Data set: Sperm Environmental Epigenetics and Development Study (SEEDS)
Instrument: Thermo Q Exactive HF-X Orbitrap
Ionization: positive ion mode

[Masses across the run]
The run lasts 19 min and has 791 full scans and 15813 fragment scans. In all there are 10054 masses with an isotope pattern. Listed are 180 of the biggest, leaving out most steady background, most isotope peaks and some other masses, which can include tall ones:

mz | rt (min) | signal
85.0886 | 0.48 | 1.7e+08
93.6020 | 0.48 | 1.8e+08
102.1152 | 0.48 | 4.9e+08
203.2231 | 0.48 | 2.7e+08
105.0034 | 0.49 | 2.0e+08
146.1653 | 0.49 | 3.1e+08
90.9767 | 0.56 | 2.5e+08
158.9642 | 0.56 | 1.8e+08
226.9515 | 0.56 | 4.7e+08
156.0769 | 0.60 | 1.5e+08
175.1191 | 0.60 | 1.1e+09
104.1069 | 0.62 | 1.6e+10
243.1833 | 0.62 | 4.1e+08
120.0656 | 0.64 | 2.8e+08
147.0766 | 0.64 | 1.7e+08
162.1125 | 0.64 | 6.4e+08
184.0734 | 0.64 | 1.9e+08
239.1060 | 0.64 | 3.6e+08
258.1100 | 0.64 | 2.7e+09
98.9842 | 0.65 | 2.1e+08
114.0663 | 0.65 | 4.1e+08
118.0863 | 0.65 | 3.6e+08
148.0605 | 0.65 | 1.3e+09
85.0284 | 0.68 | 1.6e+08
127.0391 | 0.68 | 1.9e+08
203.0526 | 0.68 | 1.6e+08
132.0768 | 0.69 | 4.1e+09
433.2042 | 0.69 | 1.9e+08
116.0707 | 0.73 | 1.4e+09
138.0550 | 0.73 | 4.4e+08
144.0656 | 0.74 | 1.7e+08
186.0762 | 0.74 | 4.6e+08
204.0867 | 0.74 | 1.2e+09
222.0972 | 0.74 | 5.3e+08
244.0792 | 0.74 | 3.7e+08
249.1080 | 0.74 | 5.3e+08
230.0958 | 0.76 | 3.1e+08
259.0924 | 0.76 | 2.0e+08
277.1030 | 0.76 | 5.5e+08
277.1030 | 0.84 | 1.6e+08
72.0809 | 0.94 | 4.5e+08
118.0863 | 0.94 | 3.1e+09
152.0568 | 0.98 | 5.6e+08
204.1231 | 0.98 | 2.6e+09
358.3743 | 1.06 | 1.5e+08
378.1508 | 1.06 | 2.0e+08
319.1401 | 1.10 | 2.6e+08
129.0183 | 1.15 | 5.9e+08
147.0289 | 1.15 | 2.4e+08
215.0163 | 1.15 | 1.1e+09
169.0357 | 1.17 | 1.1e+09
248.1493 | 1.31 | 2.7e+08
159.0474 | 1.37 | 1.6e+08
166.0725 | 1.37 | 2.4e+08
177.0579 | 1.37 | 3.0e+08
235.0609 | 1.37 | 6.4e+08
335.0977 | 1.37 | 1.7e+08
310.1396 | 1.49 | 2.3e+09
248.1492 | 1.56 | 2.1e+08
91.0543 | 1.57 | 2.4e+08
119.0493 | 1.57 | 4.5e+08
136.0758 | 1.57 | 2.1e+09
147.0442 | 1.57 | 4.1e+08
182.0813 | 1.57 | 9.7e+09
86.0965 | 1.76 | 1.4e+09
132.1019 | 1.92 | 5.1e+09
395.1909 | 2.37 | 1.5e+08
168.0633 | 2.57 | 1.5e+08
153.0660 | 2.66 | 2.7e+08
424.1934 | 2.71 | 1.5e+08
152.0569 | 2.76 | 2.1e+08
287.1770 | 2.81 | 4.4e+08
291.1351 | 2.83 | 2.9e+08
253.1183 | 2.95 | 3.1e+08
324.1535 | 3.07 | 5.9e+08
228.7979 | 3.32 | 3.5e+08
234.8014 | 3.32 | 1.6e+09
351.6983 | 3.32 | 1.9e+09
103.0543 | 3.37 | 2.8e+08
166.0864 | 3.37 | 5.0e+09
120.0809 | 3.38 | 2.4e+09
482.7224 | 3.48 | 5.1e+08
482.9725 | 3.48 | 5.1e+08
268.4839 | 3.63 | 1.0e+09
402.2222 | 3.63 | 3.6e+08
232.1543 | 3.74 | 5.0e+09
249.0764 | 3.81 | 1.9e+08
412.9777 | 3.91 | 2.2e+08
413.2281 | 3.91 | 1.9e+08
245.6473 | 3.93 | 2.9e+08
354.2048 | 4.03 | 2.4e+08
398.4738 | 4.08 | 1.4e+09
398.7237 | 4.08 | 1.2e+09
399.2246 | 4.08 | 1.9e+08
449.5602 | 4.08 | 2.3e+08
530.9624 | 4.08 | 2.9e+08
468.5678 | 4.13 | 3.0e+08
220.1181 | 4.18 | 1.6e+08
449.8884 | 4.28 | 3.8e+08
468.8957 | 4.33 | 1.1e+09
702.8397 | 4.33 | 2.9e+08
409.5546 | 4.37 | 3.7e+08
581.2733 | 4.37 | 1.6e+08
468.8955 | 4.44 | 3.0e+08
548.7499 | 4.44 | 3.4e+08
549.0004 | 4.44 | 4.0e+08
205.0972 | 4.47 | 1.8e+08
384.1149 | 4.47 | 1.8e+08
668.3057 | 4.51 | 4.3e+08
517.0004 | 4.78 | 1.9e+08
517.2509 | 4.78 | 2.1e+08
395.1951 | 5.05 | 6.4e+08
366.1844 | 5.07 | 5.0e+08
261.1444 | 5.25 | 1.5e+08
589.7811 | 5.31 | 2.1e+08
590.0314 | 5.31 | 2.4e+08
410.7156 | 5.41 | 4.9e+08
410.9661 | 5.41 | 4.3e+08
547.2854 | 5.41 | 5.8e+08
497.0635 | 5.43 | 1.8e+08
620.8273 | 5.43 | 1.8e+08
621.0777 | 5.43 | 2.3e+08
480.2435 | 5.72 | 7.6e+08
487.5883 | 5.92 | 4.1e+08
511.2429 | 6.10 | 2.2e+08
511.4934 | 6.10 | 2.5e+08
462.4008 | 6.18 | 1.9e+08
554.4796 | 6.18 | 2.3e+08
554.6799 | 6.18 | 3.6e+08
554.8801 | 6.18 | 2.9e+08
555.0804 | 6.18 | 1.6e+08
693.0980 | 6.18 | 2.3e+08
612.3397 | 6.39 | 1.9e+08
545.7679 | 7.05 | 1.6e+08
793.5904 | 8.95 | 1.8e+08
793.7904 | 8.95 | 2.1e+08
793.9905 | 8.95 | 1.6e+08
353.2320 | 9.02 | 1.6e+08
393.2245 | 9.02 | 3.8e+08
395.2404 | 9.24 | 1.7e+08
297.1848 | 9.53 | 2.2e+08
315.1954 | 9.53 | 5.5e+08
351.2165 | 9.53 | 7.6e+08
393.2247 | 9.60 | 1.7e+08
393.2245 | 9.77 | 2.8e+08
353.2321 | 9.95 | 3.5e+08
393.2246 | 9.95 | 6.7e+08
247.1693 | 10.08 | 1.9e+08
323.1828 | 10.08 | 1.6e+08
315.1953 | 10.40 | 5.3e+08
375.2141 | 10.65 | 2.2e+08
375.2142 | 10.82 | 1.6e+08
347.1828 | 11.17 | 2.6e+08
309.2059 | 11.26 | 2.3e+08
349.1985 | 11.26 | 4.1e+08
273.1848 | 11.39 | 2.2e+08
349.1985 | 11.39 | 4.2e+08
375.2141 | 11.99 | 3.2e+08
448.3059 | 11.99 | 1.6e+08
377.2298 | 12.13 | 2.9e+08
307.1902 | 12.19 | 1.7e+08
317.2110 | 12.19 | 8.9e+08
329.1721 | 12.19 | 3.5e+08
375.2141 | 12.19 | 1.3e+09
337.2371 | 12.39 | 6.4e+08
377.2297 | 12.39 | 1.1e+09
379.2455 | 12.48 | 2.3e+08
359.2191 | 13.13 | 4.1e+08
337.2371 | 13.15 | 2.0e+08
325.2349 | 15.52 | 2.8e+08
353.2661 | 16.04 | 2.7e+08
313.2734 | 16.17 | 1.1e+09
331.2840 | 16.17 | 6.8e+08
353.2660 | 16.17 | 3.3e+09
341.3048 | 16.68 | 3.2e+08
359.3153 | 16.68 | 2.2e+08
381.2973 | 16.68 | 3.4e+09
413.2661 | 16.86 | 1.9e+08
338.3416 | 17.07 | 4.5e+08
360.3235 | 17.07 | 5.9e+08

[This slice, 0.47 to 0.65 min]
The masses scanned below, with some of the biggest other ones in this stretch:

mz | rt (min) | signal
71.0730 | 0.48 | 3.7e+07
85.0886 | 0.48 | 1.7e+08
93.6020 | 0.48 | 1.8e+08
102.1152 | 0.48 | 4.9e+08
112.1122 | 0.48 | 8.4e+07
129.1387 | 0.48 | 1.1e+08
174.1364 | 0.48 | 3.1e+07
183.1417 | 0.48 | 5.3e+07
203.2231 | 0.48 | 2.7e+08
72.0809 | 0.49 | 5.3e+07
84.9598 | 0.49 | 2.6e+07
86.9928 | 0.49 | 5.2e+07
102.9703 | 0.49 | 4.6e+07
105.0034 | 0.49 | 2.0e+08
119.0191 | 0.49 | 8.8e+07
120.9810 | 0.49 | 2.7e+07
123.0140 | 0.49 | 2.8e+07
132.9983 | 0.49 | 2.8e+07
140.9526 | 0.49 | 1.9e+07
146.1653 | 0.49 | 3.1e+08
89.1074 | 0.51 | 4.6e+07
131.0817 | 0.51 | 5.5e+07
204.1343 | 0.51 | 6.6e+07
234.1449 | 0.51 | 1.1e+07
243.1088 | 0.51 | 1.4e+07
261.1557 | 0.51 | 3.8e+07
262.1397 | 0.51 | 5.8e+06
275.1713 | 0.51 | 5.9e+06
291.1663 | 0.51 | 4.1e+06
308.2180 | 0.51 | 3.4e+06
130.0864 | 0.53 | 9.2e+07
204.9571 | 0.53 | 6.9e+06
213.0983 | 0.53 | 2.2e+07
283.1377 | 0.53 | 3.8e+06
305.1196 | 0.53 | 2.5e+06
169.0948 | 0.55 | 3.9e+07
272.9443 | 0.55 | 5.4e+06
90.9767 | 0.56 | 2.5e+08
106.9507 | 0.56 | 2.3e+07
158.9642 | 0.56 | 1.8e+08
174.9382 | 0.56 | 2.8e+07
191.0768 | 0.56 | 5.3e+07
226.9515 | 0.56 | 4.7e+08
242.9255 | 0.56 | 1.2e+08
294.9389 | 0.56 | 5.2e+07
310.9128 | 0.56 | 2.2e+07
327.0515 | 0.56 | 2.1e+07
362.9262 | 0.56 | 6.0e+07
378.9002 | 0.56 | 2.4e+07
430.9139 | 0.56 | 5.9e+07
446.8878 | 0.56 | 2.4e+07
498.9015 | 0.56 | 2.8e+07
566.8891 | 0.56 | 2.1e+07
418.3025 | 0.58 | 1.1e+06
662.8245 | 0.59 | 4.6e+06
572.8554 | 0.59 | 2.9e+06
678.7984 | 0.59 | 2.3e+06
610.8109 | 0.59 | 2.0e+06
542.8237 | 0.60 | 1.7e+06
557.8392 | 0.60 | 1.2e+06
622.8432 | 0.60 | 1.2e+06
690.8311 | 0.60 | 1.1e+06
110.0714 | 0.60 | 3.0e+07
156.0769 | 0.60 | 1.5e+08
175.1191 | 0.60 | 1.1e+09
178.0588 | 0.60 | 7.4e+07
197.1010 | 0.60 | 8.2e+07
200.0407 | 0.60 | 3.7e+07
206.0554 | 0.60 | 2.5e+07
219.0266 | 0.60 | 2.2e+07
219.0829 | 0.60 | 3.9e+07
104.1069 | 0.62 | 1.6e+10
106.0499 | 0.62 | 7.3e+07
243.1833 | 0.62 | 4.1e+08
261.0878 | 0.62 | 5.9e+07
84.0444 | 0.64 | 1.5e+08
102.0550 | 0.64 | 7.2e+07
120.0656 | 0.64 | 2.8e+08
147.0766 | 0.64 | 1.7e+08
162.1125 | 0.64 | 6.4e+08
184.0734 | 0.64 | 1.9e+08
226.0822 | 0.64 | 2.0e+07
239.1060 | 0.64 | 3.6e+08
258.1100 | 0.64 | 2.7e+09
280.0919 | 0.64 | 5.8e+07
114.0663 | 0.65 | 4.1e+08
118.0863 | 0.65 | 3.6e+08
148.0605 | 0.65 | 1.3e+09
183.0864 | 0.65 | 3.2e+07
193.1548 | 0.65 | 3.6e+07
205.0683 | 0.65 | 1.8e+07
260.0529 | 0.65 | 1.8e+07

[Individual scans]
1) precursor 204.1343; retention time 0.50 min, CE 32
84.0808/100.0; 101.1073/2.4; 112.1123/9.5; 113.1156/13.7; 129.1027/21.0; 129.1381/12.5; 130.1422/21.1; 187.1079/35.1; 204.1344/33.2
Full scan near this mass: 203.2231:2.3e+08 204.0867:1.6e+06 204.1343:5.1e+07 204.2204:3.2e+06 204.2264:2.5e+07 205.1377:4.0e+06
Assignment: Likely GK dipeptide, NCCCCC(NC(=O)CN)C(=O)O or a close isomer (C8H17N3O3, [M+H]+). Confidence 0.73. Class: Carboxylic acids and derivatives.
Fragment ions:
84.0808 C5H10N+ (C3H8N2O3 lost)
112.1123 C7H14N+ (CH4N2O3 lost)
129.1027 C6H13N2O+ (C2H5NO2 lost)
129.1381 C7H17N2+ (CHNO3 lost)
187.1079 C8H15N2O3+ (NH3 lost)
204.1344 C8H18N3O3+ (precursor)

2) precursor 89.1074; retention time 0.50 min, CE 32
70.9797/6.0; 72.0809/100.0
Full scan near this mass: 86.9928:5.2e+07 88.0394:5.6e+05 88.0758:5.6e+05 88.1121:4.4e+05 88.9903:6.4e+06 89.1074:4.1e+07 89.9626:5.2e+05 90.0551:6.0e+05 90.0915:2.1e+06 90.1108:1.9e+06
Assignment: C4H13N2+; most likely C4H12N2 as [M+H]+. No structure assigned. A better scan would help confirm this. Confidence 0.80.
Fragment ions:
72.0809 C4H10N+ (NH3 lost)
Possible structures for C4H12N2 [M+H]+ (probability):
Putrescine, NCCCCN 0.14
1,1-Dimethylethylenediamine, CN(C)CCN 0.05
3-aminopropyl(methanidyl)azanium, [CH2-][NH2+]CCCN 0.04
N-Ethylethylenediamine, CCNCCN 0.03
something else 0.74

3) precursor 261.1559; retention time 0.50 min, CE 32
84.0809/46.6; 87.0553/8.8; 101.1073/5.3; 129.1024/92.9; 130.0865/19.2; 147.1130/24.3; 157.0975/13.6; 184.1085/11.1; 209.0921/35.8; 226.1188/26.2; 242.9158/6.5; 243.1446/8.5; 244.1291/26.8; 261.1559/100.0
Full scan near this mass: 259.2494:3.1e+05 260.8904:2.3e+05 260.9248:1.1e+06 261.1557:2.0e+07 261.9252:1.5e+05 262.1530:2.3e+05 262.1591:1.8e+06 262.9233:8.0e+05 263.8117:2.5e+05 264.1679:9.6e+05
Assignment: Tentatively Asparaginyl-Lysine, NCCCCC(NC(=O)C(N)CC(N)=O)C(=O)O or a related isomer (C10H20N4O4, [M+H]+). Confidence 0.63. Class: Carboxylic acids and derivatives.
Fragment ions:
84.0809 C5H10N+ (C5H11N3O4 lost)
87.0553 C3H7N2O+ (C7H14N2O3 lost)
101.1073 C5H13N2+ (C5H8N2O4 lost)
129.1024 C6H13N2O+ (C4H8N2O3 lost)
130.0865 C6H12NO2+ (C4H9N3O2 lost)
147.1130 C6H15N2O2+ (C4H6N2O2 lost)
157.0975 C7H13N2O2+ (C3H8N2O2 lost)
184.1085 C8H14N3O2+ (C2H7NO2 lost)
226.1188 C10H16N3O3+ (H2O + NH3 lost)
243.1446 C10H19N4O3+ (H2O lost)
244.1291 C10H18N3O4+ (NH3 lost)
261.1559 C10H21N4O4+ (precursor)

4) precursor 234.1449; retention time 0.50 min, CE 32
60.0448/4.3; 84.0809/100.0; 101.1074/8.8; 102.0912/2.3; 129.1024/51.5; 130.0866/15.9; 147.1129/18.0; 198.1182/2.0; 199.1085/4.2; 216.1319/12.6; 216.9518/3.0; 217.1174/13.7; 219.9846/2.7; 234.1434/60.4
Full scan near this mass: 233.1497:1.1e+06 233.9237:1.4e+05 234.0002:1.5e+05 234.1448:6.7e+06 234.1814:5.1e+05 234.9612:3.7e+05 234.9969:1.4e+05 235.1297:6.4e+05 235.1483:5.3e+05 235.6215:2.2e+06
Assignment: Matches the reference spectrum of Lysyl-serine. Formula C9H19N3O4, ion [M+H]+, structure NCCCCC(N)C(=O)NC(CO)C(=O)O. Belongs to Carboxylic acids and derivatives.
Fragment ions:
84.0809 C5H10N+ (C4H10N2O4 lost)
101.1074 C5H13N2+ (piece *C(N)CCCCN)
102.0912 C5H12NO+ (C4H8N2O3 lost)
129.1024 C6H13N2O+ (piece *C(=O)C(N)CCCCN)
130.0866 C6H12NO2+ (C3H8N2O2 lost)
147.1129 C6H15N2O2+ (C3H5NO2 lost)
199.1085 C9H15N2O3+ (H2O + NH3 lost)
234.1434 C9H20N3O4+ (precursor)

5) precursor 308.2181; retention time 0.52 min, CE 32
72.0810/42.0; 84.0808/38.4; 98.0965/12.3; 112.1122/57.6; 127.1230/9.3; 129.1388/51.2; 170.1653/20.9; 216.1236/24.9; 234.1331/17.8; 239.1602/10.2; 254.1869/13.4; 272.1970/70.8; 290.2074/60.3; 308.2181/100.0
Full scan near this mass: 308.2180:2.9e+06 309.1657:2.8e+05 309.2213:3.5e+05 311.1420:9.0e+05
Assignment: C13H30N3O5+; most likely C13H29N3O5 as [M+H]+. No structure assigned. Confidence 0.93. Class: Organooxygen compounds.
Fragment ions:
72.0810 C4H10N+
84.0808 C5H10N+
98.0965 C6H12N+
112.1122 C7H14N+ (C6H16N2O5 lost)
127.1230 C7H15N2+ (C6H15NO5 lost)
129.1388 C7H17N2+ (C6H13NO5 lost)
170.1653 C9H20N3+ (C4H10O5 lost)
216.1236 C10H18NO4+
234.1331 C10H20NO5+ (C3H10N2 lost)
239.1602 C9H23N2O5+ (C4H7N lost)
254.1869 C13H24N3O2+ (3 H2O lost)
272.1970 C13H26N3O3+ (2 H2O lost)
290.2074 C13H28N3O4+ (H2O lost)
308.2181 C13H30N3O5+ (precursor)

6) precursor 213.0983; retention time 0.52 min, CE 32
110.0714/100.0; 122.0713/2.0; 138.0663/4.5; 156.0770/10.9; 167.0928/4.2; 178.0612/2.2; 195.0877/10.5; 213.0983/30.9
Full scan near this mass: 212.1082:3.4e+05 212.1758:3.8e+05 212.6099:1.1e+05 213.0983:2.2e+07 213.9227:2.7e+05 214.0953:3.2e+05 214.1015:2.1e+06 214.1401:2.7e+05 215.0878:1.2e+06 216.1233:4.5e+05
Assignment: Likely Gly-his, NCC(=O)NC(Cc1cnc[nH]1)C(=O)O or a close isomer (C8H12N4O3, [M+H]+). Confidence 0.75. Class: Carboxylic acids and derivatives.
Fragment ions:
110.0714 C5H8N3+ (C3H5NO3 lost)
138.0663 C6H8N3O+ (C2H5NO2 lost)
156.0770 C6H10N3O2+ (C2H3NO lost)
167.0928 C7H11N4O+ (CH2O2 lost)
195.0877 C8H11N4O2+ (H2O lost)
213.0983 C8H13N4O3+ (precursor)

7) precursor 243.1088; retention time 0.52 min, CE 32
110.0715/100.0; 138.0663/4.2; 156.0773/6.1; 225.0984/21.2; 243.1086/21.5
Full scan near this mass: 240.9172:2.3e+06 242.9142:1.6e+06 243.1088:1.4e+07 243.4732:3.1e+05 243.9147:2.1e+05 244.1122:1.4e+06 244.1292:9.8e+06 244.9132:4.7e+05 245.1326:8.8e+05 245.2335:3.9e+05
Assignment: Composition C9H15N4O4+; not identified further. Confidence 1.00. Class: Carboxylic acids and derivatives.
Fragment ions:
110.0715 C5H8N3+ (C4H7NO4 lost)
138.0663 C6H8N3O+ (C3H7NO3 lost)
156.0773 C6H10N3O2+ (C3H5NO2 lost)
225.0984 C9H13N4O3+ (H2O lost)
243.1086 C9H15N4O4+ (precursor)

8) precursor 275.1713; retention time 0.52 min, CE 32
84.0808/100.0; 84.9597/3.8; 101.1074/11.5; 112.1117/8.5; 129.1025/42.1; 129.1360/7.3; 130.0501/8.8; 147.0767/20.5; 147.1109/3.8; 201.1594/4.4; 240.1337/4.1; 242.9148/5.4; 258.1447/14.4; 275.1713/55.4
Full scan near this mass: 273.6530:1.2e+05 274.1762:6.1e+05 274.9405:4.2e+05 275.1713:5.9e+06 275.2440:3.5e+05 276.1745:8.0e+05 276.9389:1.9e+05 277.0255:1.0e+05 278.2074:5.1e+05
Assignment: C11H23N4O4+; most likely C11H22N4O4 as [M+H]+. No structure assigned. Confidence 0.97. Class: Carboxylic acids and derivatives.
Fragment ions:
84.0808 C5H10N+ (C6H13N3O4 lost)
101.1074 C5H13N2+ (C6H10N2O4 lost)
112.1117 C7H14N+ (C4H9N3O4 lost)
129.1025 C6H13N2O+ (C5H10N2O3 lost)
130.0501 C5H8NO3+ (C6H15N3O lost)
147.0767 C5H11N2O3+ (C6H12N2O lost)
201.1594 C10H21N2O2+ (CH2N2O2 lost)
240.1337 C11H18N3O3+ (H2O + NH3 lost)
258.1447 C11H20N3O4+ (NH3 lost)
275.1713 C11H23N4O4+ (precursor)
Possible structures for C11H22N4O4 [M+H]+ (probability):
Lys-Gln, NCCCCC(N)C(=O)NC(CCC(N)=O)C(=O)O 0.45
something else 0.55

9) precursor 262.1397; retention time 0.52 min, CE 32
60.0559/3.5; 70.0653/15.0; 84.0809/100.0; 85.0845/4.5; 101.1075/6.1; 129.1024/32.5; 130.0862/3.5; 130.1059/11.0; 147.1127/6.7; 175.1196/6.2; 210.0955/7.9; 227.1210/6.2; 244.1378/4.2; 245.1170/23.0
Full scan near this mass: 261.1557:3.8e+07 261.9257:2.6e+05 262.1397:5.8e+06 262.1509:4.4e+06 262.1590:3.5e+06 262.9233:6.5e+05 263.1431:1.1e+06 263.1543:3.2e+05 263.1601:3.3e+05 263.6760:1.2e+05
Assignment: Ranked ion formulas (unconfirmed): C10H20N3O5+ 0.88. The first would be C10H19N3O5 as [M+H]+. Under C10H20N3O5+: assigned product ions: 147.1127 C6H15N2O2+, 129.1024 C6H13N2O+, 101.1075 C5H13N2+, 84.0809 C5H10N+, 70.0653 C4H8N+. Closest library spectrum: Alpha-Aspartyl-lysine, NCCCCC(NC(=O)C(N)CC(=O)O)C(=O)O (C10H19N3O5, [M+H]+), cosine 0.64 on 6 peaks; too weak to name it. The spectrum may be mixed.

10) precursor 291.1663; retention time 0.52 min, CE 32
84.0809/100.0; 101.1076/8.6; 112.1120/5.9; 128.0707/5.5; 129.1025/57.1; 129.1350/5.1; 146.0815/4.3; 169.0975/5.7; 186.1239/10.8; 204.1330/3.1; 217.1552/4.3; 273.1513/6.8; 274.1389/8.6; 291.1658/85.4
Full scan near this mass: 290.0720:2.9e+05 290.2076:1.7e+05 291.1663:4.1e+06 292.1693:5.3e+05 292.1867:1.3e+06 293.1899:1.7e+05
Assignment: Tentatively Lys-Gly-Ser, NCCCCC(N)C(=O)NCC(=O)NC(CO)C(=O)O or a related isomer (C11H22N4O5, [M+H]+). Confidence 0.68.
Fragment ions:
84.0809 C5H10N+
101.1076 C5H13N2+ (C6H10N2O5 lost)
112.1120 C7H14N+ (C4H9N3O5 lost)
128.0707 C6H10NO2+ (C5H13N3O3 lost)
129.1025 C6H13N2O+ (C5H10N2O4 lost)
146.0815 C6H12NO3+ (C5H11N3O2 lost)
169.0975 C8H13N2O2+ (C3H10N2O3 lost)
186.1239 C8H16N3O2+ (C3H7NO3 lost)
217.1552 C10H21N2O3+ (CH2N2O2 lost)
291.1658 C11H23N4O5+ (precursor)

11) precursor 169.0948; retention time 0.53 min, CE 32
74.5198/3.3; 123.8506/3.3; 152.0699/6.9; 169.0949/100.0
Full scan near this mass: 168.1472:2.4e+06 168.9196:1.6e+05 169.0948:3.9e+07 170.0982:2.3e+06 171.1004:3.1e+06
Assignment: Composition C6H14N2NaO2+; not identified further. A better scan would help confirm this.

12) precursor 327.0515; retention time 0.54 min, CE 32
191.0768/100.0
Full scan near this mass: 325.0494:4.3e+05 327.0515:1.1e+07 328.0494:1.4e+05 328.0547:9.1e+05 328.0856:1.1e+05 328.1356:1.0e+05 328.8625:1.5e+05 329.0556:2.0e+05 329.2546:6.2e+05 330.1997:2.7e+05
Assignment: Likely inorganic or metal-containing ion. A better scan would help confirm this. Confidence 0.78.

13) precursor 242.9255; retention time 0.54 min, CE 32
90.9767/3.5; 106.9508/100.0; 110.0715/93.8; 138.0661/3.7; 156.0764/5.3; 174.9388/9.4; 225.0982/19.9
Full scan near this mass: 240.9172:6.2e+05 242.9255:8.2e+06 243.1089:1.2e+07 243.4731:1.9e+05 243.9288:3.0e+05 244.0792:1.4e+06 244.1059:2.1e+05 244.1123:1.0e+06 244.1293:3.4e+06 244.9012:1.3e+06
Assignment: Probably not a sample metabolite as such: salt cluster ion, C3H3O6Na3K+. Confidence 0.97. The spectrum may be mixed.

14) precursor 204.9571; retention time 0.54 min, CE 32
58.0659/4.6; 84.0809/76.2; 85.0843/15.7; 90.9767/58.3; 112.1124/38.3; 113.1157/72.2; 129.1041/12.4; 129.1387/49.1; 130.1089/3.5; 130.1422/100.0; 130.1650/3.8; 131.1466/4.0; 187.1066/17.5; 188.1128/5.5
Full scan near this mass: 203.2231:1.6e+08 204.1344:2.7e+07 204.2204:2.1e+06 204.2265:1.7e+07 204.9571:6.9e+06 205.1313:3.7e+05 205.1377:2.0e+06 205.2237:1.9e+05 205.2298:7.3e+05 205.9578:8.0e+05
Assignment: No confident formula. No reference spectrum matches. The spectrum may be mixed.

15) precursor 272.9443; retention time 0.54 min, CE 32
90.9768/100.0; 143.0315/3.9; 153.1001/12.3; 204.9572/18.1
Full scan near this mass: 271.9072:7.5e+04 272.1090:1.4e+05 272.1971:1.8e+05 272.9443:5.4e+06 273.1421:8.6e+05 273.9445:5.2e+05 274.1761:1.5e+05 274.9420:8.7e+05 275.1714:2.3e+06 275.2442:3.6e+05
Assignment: Likely inorganic or metal-containing ion. A better scan would help confirm this. Confidence 0.78.

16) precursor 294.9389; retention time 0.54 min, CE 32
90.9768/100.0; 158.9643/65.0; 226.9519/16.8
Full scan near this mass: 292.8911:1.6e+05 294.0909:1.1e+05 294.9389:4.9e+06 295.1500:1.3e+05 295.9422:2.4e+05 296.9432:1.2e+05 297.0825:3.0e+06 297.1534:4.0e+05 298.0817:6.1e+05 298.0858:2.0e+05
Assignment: Likely salt cluster ion. Confidence 0.80.

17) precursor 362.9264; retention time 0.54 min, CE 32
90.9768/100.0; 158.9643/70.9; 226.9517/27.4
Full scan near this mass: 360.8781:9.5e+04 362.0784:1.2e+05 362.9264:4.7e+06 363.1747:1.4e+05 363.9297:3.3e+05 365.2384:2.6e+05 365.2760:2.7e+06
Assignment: Likely salt cluster ion. Confidence 0.80.

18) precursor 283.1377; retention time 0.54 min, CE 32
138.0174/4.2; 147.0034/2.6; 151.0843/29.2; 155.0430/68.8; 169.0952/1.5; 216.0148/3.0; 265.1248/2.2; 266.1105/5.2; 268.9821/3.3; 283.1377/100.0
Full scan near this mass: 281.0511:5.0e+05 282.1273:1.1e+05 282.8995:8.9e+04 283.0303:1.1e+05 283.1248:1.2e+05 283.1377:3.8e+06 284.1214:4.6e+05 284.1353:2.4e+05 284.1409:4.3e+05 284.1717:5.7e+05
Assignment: Appears at about the same time as scan 3, and together they fit one molecule, C10H20N4O4, as [M+H]+ there and [M+Na]+ here. That would make the ion C10H20N4NaO4+.
Fragment ions:
151.0843 C6H12N2NaO+ (C4H8N2O3 lost)
155.0430 C4H8N2NaO3+ (C6H12N2O lost)
266.1105 C10H17N3NaO4+ (NH3 lost)
283.1377 C10H20N4NaO4+ (precursor)
Possible structures for C10H20N4O4 [M+Na]+ (probability):
Lys-Asn, NCCCCC(N)C(=O)NC(CC(N)=O)C(=O)O 0.21
something else 0.79

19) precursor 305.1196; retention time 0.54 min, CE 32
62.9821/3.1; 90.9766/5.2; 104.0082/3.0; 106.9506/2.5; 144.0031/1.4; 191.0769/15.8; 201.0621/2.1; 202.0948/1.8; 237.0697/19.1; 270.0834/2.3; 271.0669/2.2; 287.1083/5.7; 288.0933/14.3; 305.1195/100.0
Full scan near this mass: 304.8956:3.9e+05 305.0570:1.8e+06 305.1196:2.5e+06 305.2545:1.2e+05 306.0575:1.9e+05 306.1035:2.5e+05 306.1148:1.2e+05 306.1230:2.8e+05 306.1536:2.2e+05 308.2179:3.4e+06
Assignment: Elutes with scan 3, and the two masses fit one molecule, C10H20N4O4, as [M+H]+ there and [M+2Na-H]+ here. Going by this scan only: Mass differences fit NH3 to 288.0933, H2O to 287.1083, H2O + NH3 to 270.0834. No confident formula. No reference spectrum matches.

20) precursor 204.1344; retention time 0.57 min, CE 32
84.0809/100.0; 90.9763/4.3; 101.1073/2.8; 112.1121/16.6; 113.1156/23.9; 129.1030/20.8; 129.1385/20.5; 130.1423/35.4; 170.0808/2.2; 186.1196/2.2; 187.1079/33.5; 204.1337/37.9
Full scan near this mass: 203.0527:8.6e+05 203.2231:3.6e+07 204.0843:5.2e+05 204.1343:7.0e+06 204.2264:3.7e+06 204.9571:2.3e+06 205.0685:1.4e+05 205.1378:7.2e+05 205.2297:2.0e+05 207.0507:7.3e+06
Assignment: Tentatively lysylglycine, NCCCCC(N)C(=O)NCC(=O)O or a related isomer (C8H17N3O3, [M+H]+). Confidence 0.64. Class: Carboxylic acids and derivatives.
Fragment ions:
84.0809 C5H10N+ (C3H8N2O3 lost)
112.1121 C7H14N+ (CH4N2O3 lost)
129.1030 C6H13N2O+ (C2H5NO2 lost)
129.1385 C7H17N2+ (CHNO3 lost)
187.1079 C8H15N2O3+ (NH3 lost)
204.1337 C8H18N3O3+ (precursor)

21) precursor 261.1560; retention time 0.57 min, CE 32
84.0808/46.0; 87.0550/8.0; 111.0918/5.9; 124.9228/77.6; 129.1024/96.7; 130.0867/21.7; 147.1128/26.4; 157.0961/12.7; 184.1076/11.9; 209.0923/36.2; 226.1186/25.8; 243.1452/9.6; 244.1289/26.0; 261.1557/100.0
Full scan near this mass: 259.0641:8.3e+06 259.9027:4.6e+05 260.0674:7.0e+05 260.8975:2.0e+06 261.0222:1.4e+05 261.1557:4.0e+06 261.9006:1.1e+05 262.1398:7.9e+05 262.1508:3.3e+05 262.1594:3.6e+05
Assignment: Tentatively Asparaginyl-Lysine, NCCCCC(NC(=O)C(N)CC(N)=O)C(=O)O or a related isomer (C10H20N4O4, [M+H]+). Confidence 0.60. Class: Carboxylic acids and derivatives.
Fragment ions:
84.0808 C5H10N+ (C5H11N3O4 lost)
87.0550 C3H7N2O+ (C7H14N2O3 lost)
111.0918 C6H11N2+ (C4H10N2O4 lost)
129.1024 C6H13N2O+ (C4H8N2O3 lost)
130.0867 C6H12NO2+ (C4H9N3O2 lost)
147.1128 C6H15N2O2+ (C4H6N2O2 lost)
184.1076 C8H14N3O2+ (C2H7NO2 lost)
226.1186 C10H16N3O3+ (H2O + NH3 lost)
243.1452 C10H19N4O3+ (H2O lost)
244.1289 C10H18N3O4+ (NH3 lost)
261.1557 C10H21N4O4+ (precursor)

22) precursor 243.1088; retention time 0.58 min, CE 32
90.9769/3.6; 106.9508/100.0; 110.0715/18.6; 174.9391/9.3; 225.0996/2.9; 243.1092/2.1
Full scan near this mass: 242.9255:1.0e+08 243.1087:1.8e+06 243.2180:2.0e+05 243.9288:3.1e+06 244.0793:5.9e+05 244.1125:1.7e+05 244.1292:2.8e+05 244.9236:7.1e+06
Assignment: Composition C9H15N4O4+; not identified further. Some main peaks are unassigned, so the spectrum may be mixed. The spectrum may be mixed.

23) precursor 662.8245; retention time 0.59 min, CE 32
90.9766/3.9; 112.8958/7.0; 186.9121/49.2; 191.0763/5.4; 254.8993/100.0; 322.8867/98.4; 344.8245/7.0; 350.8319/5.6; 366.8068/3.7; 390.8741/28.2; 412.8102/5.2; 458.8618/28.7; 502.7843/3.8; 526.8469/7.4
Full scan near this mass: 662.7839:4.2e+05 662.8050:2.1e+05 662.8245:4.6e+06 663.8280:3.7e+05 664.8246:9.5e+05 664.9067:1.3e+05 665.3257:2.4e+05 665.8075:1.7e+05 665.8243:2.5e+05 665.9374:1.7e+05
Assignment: Likely inorganic or metal-containing ion. Confidence 0.80.

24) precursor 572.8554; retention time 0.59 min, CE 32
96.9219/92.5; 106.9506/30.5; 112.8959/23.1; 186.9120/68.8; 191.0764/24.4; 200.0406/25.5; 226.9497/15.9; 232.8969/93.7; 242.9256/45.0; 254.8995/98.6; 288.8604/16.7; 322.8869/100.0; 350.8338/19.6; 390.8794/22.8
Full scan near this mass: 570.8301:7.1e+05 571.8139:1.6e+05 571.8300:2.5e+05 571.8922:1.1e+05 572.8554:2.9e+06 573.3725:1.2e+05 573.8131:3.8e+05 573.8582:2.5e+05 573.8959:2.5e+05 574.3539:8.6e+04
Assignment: Likely inorganic or metal-containing ion. Confidence 0.65.

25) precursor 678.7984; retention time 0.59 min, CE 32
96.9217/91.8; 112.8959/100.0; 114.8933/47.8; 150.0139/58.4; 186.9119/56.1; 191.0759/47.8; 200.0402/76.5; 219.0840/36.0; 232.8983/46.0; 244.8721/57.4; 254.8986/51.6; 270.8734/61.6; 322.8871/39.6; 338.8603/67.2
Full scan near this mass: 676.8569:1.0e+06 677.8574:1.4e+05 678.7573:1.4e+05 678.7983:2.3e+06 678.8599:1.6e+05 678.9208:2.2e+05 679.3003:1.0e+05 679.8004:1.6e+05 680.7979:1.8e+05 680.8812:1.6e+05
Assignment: Likely inorganic or metal-containing ion. Confidence 0.65.

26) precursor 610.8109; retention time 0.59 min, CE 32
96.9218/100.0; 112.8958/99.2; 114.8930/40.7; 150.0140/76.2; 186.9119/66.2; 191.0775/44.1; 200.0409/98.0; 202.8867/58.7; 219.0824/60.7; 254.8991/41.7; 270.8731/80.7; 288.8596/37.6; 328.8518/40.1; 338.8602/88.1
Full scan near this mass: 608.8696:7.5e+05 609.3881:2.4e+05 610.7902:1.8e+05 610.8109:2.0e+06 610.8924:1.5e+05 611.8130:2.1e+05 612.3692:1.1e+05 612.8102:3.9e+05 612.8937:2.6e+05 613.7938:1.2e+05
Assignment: Likely inorganic or metal-containing ion. Confidence 0.80.

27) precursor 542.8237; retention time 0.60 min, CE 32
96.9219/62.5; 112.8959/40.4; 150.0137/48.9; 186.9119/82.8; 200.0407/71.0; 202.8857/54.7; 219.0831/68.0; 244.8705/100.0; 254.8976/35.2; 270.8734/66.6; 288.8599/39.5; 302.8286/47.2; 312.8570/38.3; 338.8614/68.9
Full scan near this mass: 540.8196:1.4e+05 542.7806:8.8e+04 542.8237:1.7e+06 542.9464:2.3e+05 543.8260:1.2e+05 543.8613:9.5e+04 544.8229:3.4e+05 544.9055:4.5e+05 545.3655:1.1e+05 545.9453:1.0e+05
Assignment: Likely inorganic or metal-containing ion. Confidence 0.80.

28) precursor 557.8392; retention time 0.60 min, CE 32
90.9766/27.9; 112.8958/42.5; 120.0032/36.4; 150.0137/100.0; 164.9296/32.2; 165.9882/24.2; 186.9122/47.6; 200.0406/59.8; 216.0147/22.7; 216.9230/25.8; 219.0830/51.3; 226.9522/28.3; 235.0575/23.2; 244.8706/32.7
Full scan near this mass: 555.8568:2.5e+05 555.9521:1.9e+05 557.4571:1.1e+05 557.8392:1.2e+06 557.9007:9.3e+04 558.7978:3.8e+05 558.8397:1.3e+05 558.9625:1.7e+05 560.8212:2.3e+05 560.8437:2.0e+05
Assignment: Likely inorganic or metal-containing ion. Confidence 0.65.

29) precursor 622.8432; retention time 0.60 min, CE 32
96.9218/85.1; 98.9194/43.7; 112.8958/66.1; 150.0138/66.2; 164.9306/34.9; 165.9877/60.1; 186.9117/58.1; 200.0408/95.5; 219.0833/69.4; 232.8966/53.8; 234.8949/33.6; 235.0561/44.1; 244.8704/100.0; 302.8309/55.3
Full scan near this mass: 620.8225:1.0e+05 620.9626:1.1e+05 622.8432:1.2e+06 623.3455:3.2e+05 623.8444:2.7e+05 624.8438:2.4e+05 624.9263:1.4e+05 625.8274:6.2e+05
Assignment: Likely inorganic or metal-containing ion. Confidence 0.65.

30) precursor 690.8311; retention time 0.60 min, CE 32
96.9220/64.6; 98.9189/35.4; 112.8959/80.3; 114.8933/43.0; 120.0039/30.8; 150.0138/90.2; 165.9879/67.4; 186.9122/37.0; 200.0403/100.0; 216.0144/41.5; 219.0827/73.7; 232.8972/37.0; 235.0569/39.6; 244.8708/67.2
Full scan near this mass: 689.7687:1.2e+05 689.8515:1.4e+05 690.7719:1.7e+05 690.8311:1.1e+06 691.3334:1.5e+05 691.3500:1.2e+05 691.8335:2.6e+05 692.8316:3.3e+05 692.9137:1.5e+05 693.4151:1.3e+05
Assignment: Likely inorganic or metal-containing ion. Confidence 0.65.

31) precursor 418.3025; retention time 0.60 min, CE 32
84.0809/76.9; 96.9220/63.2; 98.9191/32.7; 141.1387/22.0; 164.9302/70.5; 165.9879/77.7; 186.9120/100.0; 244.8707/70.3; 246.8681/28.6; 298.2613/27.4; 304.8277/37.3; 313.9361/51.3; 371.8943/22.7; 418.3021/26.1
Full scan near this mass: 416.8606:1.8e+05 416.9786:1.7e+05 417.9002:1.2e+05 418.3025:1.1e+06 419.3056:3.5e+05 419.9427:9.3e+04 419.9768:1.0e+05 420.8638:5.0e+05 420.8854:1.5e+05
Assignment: Fragments with one fitting formula: 141.1387 C8H17N2+, 84.0809 C5H10N+. Often a marker: 84.0809 (lysine or pipecolate immonium); isomers are possible. No confident formula. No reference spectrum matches.

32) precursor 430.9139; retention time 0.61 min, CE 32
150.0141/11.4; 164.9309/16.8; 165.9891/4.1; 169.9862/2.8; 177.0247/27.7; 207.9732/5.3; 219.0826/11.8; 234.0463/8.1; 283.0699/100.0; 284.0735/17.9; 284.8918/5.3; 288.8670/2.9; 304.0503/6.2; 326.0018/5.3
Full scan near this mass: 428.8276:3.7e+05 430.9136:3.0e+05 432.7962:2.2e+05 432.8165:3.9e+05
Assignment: Likely salt cluster ion. A better scan would help confirm this. Confidence 0.78.

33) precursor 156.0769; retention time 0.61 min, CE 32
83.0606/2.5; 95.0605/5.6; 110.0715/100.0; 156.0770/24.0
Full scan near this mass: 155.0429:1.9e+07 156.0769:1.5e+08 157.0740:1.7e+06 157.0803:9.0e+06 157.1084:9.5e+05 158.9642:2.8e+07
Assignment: Best structure, with high confidence: histidine, NC(Cc1c[nH]cn1)C(=O)O (C6H9N3O2, [M+H]+). Confidence 0.91.
Fragment ions:
95.0605 C5H7N2+ (CH3NO2 lost)
110.0715 C5H8N3+ histidine immonium
156.0770 C6H10N3O2+ (precursor)
Possible structures for C6H9N3O2 [M+H]+ (probability):
histidine, NC(Cc1c[nH]cn1)C(=O)O 0.91
something else 0.09

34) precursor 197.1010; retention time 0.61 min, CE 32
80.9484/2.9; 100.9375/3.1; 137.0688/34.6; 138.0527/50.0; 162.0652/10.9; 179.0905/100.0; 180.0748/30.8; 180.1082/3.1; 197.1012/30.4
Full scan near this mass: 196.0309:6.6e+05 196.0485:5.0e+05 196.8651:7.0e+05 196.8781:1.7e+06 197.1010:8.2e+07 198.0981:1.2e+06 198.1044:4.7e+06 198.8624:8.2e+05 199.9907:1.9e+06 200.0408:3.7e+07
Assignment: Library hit: Arginine; C6H14N4O2; [M+Na]+; N=C(N)NCCCC(N)C(=O)O. Belongs to Organic acids and derivatives > Carboxylic acids and derivatives.
Fragment ions:
137.0688 C5H10N2NaO+ (CH4N2O lost)
138.0527 C5H9NNaO2+ (CH5N3 lost)
179.0905 C6H12N4NaO+ (H2O lost)
180.0748 C6H11N3NaO2+ (NH3 lost)
197.1012 C6H14N4NaO2+ (precursor)

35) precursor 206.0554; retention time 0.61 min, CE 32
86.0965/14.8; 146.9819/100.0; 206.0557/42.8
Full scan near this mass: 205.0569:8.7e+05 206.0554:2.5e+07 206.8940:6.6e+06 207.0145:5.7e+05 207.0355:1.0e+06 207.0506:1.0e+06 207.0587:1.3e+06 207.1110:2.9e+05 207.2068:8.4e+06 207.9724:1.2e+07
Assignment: [M+Na]+ of C5H14NO4P, probably Phosphocholine, C[N+](C)(C)CCOP(=O)([O-])O. Confidence 0.89. Class: Organic phosphoric acids and derivatives.
Fragment ions:
86.0965 C5H12N+ (H2NaO4P lost)
146.9819 C2H5NaO4P+ (C3H9N lost)
206.0557 C5H14NNaO4P+ (precursor)
Possible structures for C5H14NO4P [M+Na]+ (probability):
Phosphocholine, C[N+](C)(C)CCOP(=O)([O-])O 0.89
something else 0.11

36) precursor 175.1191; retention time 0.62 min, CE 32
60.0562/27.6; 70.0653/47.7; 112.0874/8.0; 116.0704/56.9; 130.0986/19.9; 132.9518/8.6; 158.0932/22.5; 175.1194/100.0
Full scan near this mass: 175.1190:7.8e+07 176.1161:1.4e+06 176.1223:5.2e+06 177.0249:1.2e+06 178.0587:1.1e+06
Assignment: Appears at about the same time as scan 34, and the two masses fit one molecule, C6H14N4O2, as [M+Na]+ there and [M+H]+ here. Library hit: Arginine; C6H14N4O2; [M+H]+; N=C(N)NCCCC(N)C(=O)O.
Fragment ions:
70.0653 C4H8N+ (C2H7N3O2 lost)
112.0874 C5H10N3+ (CH5NO2 lost)
116.0704 C5H10NO2+ (piece *CCCC(N)C(=O)O)
130.0986 C5H12N3O+ (CH3NO lost)
158.0932 C6H12N3O2+ (NH3 lost)
175.1194 C6H15N4O2+ (precursor)

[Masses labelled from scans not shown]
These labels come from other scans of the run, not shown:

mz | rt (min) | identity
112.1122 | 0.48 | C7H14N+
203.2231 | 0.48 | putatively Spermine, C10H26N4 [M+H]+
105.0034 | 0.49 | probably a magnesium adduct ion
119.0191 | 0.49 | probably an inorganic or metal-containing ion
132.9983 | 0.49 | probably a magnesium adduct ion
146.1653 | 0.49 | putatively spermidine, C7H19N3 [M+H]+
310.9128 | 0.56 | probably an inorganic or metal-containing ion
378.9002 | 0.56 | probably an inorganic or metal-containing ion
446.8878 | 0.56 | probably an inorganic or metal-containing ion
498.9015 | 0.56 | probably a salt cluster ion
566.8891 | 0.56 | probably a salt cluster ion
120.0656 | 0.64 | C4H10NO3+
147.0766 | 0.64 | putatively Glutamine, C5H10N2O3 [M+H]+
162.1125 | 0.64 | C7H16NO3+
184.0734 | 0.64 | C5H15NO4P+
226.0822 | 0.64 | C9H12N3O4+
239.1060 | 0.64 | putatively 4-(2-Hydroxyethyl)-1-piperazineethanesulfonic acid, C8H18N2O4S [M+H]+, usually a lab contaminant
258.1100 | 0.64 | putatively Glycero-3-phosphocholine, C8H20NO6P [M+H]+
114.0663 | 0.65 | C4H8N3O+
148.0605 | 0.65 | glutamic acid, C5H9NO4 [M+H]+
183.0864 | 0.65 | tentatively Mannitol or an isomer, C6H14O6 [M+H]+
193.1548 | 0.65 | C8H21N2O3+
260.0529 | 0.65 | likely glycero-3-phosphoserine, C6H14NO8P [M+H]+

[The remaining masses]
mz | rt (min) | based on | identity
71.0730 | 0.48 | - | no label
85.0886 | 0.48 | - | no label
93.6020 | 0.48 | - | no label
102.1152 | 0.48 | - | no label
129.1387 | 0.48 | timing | probably [M+H-NH3]+ of the molecule that gives 146.1653 (putatively spermidine)
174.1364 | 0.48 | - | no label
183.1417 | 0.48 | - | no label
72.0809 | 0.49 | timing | probably [M+H-NH3]+ of the molecule that gives 89.1074 (C4H12N2)
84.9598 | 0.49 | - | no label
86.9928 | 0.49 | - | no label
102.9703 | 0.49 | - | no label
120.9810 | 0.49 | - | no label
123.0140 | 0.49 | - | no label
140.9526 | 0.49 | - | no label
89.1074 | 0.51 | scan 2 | probably C4H12N2 [M+H]+
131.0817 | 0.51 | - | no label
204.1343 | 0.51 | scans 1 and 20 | likely GK dipeptide or an isomer, C8H17N3O3 [M+H]+
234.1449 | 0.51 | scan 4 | putatively Lysyl-serine, C9H19N3O4 [M+H]+
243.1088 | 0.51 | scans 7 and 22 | C9H15N4O4+
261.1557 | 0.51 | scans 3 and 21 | tentatively Asparaginyl-Lysine or an isomer, C10H20N4O4 [M+H]+
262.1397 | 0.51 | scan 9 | no label
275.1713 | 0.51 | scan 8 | probably C11H22N4O4 [M+H]+
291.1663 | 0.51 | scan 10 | tentatively Lys-Gly-Ser or an isomer, C11H22N4O5 [M+H]+
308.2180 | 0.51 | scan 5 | probably C13H29N3O5 [M+H]+
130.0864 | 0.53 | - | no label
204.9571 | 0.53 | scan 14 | no label
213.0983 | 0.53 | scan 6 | likely Gly-his or an isomer, C8H12N4O3 [M+H]+
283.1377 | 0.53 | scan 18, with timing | probably [M+Na]+ of the molecule that gives 261.1557 (tentatively Asparaginyl-Lysine or an isomer)
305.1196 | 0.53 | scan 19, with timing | probably [M+2Na-H]+ of the molecule that gives 261.1557 (tentatively Asparaginyl-Lysine or an isomer)
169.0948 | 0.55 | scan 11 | probably C6H14N2NaO2+
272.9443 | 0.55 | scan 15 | probably an inorganic or metal-containing ion
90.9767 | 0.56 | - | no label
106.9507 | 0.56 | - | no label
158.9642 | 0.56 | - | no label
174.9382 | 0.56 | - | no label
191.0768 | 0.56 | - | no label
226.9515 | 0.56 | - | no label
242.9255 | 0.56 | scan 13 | probably a salt cluster ion
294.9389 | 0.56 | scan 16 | probably a salt cluster ion
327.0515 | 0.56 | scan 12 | probably an inorganic or metal-containing ion
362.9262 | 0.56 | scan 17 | probably a salt cluster ion
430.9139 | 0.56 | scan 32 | probably a salt cluster ion
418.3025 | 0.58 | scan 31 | no label
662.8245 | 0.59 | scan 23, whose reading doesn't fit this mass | no label
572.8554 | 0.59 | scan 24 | probably an inorganic or metal-containing ion
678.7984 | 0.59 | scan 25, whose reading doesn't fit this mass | no label
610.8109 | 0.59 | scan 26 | probably an inorganic or metal-containing ion
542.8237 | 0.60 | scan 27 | probably an inorganic or metal-containing ion
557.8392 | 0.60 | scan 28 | probably an inorganic or metal-containing ion
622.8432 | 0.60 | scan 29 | probably an inorganic or metal-containing ion
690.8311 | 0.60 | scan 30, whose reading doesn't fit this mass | no label
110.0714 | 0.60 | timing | probably an in-source fragment of the molecule that gives 156.0769 (histidine)
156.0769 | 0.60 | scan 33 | histidine, C6H9N3O2 [M+H]+
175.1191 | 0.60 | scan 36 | putatively Arginine, C6H14N4O2 [M+H]+
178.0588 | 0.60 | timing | probably [M+Na]+ of the molecule that gives 156.0769 (histidine)
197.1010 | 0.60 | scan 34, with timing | probably [M+Na]+ of the molecule that gives 175.1191 (putatively Arginine)
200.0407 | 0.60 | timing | probably [M+2Na-H]+ of the molecule that gives 156.0769 (histidine)
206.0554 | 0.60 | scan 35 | likely Phosphocholine, C5H14NO4P [M+Na]+
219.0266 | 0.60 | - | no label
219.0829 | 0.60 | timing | probably [M+2Na-H]+ of the molecule that gives 175.1191 (putatively Arginine)
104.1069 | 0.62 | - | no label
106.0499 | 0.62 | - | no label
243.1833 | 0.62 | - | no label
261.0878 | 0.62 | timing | probably [M+Na]+ of the molecule that gives 239.1060 (C8H18N2O4S), usually a lab contaminant
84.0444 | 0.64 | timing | probably [M+H-2H2O]+ of the molecule that gives 120.0656 (C4H9NO3)
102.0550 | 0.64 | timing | probably [M+H-H2O]+ of the molecule that gives 120.0656 (C4H9NO3)
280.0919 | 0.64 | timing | probably [M+Na]+ of the molecule that gives 258.1100 (putatively Glycero-3-phosphocholine)
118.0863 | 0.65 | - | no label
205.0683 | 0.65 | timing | probably [M+Na]+ of the molecule that gives 183.0864 (tentatively Mannitol or an isomer)

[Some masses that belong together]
- At 0.49 min, 2 masses probably come from one molecule, putatively spermidine (C7H19N3): 146.1653 [M+H]+ and 129.1387 [M+H-NH3]+.
- At 0.51 min, 3 masses probably come from one molecule, tentatively Asparaginyl-Lysine or an isomer (C10H20N4O4): 261.1557 [M+H]+, 283.1377 [M+Na]+ and 305.1196 [M+2Na-H]+.
- At 0.51 min, 2 masses probably come from one molecule, C4H12N2: 89.1074 [M+H]+ and 72.0809 [M+H-NH3]+.
- At 0.60 min, 3 masses probably come from one molecule, putatively Arginine (C6H14N4O2): 175.1191 [M+H]+, 197.1010 [M+Na]+ and 219.0829 [M+2Na-H]+.
- At 0.60 min, 4 masses probably come from one molecule, histidine (C6H9N3O2): 156.0769 [M+H]+, 178.0588 [M+Na]+, 200.0407 [M+2Na-H]+ and 110.0714 fragment.
- At 0.64 min, 2 masses probably come from one molecule, putatively Glycero-3-phosphocholine (C8H20NO6P): 258.1100 [M+H]+ and 280.0919 [M+Na]+.
- At 0.64 min, 2 masses probably come from one molecule, putatively 4-(2-Hydroxyethyl)-1-piperazineethanesulfonic acid (C8H18N2O4S), usually a lab contaminant: 239.1060 [M+H]+ and 261.0878 [M+Na]+.
- At 0.64 min, 3 masses probably come from one molecule, C4H9NO3: 120.0656 [M+H]+, 102.0550 [M+H-H2O]+ and 84.0444 [M+H-2H2O]+.
- At 0.65 min, 2 masses probably come from one molecule, tentatively Mannitol or an isomer (C6H14O6): 183.0864 [M+H]+ and 205.0683 [M+Na]+.